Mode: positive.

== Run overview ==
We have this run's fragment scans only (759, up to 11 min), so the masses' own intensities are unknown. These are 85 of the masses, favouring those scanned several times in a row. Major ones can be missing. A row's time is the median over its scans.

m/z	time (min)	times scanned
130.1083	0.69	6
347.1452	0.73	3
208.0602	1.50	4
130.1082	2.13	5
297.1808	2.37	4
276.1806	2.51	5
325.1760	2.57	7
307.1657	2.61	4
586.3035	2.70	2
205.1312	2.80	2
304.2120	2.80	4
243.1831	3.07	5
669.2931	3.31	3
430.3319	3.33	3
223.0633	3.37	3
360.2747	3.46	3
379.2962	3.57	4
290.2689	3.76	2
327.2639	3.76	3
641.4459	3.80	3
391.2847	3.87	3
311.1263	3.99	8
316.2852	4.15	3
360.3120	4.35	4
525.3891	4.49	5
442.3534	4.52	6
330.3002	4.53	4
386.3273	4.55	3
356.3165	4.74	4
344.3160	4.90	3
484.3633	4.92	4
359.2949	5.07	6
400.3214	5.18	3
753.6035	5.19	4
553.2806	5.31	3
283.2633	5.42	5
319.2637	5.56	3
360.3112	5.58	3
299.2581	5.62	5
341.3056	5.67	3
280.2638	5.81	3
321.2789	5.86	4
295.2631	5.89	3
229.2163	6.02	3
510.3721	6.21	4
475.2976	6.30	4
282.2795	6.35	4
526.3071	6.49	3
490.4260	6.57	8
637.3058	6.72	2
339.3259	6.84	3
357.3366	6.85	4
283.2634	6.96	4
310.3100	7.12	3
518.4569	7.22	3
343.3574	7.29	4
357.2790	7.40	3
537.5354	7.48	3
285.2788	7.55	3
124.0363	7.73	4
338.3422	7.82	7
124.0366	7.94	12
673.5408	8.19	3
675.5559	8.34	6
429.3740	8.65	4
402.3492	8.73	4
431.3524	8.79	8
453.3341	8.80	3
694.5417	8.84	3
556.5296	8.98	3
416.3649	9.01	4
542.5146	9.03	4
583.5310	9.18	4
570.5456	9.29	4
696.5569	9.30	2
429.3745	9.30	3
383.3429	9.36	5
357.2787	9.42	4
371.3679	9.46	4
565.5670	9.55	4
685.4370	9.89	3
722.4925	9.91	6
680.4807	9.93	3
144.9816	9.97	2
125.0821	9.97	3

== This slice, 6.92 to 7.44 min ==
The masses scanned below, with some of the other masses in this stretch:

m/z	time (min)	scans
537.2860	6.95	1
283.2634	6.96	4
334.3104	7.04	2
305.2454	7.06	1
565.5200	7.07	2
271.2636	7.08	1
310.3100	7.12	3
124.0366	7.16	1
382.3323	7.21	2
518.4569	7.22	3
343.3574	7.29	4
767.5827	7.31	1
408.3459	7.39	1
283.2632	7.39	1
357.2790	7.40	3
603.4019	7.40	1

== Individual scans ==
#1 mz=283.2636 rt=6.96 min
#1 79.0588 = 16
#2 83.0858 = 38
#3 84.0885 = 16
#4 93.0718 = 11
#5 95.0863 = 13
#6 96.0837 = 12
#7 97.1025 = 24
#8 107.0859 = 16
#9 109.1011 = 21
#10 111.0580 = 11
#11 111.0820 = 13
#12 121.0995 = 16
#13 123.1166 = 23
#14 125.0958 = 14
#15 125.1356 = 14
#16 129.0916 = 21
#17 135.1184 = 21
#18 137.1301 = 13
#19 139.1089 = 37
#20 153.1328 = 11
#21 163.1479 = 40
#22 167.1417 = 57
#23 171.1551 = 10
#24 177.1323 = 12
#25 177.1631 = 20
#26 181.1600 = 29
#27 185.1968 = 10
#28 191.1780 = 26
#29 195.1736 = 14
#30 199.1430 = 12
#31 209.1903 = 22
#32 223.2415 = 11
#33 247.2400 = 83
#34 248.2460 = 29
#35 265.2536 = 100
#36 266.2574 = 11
The ion is C18H35O2+.

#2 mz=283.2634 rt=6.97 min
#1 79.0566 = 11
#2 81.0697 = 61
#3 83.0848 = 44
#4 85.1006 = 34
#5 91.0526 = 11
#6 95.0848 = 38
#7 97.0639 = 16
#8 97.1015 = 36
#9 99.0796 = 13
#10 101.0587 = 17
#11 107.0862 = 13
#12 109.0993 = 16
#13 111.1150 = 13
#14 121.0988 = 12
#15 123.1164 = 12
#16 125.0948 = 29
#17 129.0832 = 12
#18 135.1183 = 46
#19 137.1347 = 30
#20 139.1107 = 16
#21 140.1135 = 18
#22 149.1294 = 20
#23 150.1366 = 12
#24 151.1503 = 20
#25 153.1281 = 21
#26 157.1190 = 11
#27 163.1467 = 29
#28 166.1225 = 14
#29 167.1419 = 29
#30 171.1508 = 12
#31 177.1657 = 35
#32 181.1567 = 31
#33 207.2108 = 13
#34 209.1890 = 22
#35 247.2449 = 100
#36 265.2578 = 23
The ion is C18H35O2+. This scan alone may not settle the call.

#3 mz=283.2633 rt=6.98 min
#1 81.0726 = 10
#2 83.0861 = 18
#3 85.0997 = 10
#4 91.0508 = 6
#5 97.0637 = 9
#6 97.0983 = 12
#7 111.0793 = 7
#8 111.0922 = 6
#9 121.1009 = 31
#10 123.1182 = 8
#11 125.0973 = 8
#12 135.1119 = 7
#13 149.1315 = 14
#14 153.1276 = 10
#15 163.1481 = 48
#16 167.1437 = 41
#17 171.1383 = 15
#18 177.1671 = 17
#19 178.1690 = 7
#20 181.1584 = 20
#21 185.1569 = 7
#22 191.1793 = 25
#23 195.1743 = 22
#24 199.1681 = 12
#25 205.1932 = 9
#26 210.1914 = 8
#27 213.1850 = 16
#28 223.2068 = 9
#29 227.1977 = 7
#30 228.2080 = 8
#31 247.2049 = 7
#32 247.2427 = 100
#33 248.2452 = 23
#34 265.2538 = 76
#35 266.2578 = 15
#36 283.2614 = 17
The ion is C18H35O2+. Estimated probability 1.00.
Peak formulas, by exact mass:
  83.0861 C6H11+
  97.0637 C6H9O+
  111.0793 C7H11O+
  121.1009 C9H13+
  149.1315 C11H17+
  153.1276 C10H17O+
  167.1437 C11H19O+
  171.1383 C10H19O2+
  181.1584 C12H21O+
  195.1743 C13H23O+ (C5H12O lost)
  199.1681 C12H23O2+ (C6H12 lost)
  213.1850 C13H25O2+ (C5H10 lost)
  247.2427 C18H31+ (2 H2O lost)
  283.2614 precursor

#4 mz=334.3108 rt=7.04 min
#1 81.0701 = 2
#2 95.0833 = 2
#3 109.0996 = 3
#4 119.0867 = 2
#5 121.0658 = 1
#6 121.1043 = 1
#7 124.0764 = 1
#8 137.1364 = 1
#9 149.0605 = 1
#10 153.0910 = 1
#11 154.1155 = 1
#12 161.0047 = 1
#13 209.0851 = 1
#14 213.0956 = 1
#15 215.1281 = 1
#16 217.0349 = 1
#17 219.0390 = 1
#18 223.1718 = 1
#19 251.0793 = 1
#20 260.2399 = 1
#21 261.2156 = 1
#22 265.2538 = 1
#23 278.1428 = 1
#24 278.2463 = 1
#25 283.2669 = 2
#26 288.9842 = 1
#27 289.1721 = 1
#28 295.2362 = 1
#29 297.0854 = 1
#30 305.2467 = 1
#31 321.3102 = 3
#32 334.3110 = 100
Tentative composition C22H40NO+.

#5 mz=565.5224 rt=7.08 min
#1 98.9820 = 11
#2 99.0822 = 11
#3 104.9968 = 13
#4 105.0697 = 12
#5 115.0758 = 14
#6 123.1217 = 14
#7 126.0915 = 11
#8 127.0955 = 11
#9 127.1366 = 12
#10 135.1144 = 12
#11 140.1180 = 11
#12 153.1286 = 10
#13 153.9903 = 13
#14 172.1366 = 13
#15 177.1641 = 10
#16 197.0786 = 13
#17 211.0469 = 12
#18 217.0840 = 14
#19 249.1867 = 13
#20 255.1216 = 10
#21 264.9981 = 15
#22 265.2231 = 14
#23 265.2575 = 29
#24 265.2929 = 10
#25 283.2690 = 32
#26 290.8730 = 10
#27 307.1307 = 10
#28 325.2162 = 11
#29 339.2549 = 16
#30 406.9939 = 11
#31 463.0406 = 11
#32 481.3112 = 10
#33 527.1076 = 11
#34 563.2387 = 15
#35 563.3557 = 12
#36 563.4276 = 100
Low-mass fragments fit 126.0915 C7H12NO+, 115.0758 C6H11O2+, 105.0697 C8H9+. Formula: undetermined. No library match.

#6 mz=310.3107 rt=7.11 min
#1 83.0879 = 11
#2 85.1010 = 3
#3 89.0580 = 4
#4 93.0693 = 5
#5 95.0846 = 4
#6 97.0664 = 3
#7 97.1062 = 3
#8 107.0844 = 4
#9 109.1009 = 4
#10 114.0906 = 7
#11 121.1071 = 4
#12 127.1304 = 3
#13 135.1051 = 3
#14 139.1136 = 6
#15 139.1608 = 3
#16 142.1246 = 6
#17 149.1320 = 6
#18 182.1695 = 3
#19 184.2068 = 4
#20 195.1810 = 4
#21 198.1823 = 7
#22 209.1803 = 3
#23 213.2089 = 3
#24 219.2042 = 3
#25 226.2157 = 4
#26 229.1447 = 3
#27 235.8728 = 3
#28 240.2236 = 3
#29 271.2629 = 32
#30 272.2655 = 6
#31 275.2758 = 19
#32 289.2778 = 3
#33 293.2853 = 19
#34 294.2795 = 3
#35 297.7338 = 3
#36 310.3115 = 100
The ion is C20H40NO+.

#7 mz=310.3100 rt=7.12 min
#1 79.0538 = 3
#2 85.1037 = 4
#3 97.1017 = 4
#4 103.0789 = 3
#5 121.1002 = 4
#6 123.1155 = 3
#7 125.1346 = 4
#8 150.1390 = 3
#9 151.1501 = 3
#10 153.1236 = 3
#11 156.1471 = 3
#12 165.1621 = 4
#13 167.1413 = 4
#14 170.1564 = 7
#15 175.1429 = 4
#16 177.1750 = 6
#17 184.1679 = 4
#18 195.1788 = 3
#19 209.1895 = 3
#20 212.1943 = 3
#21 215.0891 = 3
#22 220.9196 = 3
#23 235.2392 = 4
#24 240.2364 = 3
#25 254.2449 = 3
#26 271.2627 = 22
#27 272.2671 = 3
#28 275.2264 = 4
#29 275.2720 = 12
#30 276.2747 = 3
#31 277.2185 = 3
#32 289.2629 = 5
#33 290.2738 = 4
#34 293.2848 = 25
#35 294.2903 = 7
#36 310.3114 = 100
Tentative composition C20H40NO+.

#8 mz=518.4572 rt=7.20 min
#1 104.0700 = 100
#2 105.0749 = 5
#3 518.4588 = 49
Low-mass fragments fit 104.0700 C4H10NO2+. Candidate ion formulas, none certain: C33H60NO3+, score 0.59. Top candidate: [M+H]+ of C33H59NO3. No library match.

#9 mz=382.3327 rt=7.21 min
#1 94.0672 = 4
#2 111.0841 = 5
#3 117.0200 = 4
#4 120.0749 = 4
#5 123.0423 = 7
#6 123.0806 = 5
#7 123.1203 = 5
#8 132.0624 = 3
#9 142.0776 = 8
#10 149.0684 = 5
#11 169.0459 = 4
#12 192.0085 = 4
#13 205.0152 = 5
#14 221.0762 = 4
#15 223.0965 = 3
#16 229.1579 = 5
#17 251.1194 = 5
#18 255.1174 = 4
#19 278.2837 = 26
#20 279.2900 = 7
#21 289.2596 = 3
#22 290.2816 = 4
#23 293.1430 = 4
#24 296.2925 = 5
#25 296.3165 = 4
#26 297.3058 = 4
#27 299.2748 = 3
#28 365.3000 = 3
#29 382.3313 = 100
Tentative composition C23H44NO3+.

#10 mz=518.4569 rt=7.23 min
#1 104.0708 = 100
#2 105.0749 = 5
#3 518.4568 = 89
Low-mass fragments fit 104.0708 C4H10NO2+. Candidate ion formulas, none certain: C33H60NO3+, score 0.61. Top candidate: [M+H]+ of C33H59NO3. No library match.

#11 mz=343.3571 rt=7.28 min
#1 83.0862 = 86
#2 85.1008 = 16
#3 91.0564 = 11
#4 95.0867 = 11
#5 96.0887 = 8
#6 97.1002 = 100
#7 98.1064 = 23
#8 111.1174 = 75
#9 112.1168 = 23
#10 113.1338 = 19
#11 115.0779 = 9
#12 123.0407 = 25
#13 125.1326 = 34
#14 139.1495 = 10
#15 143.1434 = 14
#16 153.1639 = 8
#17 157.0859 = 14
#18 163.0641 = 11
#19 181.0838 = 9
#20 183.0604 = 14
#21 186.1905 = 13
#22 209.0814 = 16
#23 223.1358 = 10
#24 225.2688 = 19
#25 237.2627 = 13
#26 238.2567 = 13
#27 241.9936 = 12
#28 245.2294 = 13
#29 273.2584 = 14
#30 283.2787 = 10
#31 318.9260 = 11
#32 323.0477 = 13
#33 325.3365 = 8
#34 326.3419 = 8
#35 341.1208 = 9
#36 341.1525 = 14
Candidate ion formulas, none certain: C22H47O2+, score 0.57. Top candidate: [M+H]+ of C22H46O2. If C22H47O2+: fragment formulas: 153.1639 C11H21+, 143.1434 C9H19O+, 125.1326 C9H17+, 111.1174 C8H15+, 97.1002 C7H13+, 85.1008 C6H13+, 83.0862 C6H11+. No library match.

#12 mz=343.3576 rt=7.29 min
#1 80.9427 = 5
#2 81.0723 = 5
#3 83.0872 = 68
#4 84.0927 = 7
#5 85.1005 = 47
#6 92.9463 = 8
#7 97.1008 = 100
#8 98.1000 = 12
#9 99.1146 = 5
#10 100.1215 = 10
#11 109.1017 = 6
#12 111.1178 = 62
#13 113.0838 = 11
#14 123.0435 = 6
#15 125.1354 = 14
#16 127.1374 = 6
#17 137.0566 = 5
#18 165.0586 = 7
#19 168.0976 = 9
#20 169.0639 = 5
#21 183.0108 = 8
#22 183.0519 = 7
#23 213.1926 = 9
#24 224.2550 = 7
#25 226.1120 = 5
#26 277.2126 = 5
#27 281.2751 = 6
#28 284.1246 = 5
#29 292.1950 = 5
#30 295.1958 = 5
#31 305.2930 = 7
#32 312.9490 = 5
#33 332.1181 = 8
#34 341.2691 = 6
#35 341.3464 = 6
Low-mass fragments fit 109.1017 C8H13+, 97.1008 C7H13+, 85.1005 C6H13+. Formula: undetermined. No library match.

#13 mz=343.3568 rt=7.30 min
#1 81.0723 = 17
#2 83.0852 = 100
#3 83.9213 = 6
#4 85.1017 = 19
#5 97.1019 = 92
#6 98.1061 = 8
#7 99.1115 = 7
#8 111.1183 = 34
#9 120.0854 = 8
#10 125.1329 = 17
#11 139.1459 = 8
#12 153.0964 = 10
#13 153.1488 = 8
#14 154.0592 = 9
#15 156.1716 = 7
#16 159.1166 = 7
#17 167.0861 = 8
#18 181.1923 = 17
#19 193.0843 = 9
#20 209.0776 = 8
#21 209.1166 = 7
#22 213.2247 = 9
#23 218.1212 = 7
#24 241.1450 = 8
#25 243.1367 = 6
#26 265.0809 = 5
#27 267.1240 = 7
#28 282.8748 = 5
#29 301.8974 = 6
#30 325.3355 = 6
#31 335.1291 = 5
Low-mass fragments fit 125.1329 C9H17+, 85.1017 C6H13+, 83.0852 C6H11+. Formula: undetermined. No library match.

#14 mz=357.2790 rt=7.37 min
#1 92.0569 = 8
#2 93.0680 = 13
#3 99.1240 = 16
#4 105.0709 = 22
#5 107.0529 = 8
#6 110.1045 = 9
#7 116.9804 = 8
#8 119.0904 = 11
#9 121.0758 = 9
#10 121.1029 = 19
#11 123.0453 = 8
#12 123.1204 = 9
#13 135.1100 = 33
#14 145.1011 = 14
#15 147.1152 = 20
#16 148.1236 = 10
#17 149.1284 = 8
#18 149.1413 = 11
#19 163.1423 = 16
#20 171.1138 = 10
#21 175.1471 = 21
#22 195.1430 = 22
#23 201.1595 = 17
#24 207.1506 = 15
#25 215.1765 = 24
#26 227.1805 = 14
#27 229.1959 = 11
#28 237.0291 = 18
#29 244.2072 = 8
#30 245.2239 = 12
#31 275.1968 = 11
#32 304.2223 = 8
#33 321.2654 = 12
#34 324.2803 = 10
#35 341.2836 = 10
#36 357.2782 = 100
The ion is C24H37O2+. This scan alone may not settle the call. Much of the strong signal is not assigned to this ion.

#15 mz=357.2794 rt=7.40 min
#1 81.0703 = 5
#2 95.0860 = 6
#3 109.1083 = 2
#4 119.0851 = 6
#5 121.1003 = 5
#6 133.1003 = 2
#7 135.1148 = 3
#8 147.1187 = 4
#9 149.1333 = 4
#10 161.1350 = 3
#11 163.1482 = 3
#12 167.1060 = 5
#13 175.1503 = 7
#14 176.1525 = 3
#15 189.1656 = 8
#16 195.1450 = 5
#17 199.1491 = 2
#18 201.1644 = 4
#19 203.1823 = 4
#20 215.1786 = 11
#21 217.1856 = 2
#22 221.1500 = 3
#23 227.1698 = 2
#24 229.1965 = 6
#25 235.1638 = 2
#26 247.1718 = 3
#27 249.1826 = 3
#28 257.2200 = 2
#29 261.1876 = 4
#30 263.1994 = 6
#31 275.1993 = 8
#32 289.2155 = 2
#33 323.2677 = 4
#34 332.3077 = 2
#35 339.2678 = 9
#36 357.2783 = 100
The ion is C24H37O2+.

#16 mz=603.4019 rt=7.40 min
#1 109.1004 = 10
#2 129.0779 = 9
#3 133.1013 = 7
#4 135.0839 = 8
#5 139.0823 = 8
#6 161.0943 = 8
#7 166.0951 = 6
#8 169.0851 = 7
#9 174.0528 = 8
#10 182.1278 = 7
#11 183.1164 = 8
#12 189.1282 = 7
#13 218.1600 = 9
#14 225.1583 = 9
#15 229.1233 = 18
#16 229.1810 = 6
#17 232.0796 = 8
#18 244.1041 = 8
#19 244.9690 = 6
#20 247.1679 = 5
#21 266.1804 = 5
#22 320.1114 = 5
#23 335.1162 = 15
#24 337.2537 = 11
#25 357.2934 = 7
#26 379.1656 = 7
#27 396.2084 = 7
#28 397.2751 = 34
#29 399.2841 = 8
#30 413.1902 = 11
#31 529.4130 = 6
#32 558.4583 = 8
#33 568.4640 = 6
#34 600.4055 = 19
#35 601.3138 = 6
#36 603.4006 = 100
Low-mass fragments fit 133.1013 C10H13+, 109.1004 C8H13+. Formula: undetermined. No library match.

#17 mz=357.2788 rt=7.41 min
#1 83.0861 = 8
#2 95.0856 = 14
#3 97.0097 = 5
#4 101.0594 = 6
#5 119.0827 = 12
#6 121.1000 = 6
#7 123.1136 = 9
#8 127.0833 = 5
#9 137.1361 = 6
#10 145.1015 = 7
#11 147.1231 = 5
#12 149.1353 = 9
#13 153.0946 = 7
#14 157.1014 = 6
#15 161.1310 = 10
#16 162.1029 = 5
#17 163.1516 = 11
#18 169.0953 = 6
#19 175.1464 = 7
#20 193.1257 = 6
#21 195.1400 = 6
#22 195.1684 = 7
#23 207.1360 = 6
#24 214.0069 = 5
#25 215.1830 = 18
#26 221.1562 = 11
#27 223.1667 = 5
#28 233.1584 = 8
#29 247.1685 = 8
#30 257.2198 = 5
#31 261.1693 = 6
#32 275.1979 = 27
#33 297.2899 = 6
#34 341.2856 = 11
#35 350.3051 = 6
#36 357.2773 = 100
The ion is C24H37O2+.

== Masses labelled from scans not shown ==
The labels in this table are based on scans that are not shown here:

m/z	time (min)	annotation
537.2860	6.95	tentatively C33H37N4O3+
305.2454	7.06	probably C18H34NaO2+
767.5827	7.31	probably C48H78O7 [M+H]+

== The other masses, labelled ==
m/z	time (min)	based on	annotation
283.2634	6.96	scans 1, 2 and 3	probably C18H35O2+
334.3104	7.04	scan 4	tentatively C22H40NO+
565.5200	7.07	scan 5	no label
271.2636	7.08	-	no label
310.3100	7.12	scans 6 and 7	probably C20H40NO+
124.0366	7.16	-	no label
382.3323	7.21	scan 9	tentatively C23H44NO3+
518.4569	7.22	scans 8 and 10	no label
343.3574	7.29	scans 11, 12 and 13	no label
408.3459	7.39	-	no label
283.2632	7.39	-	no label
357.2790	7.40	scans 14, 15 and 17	probably C24H37O2+ (the spectrum may be mixed)
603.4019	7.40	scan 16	no label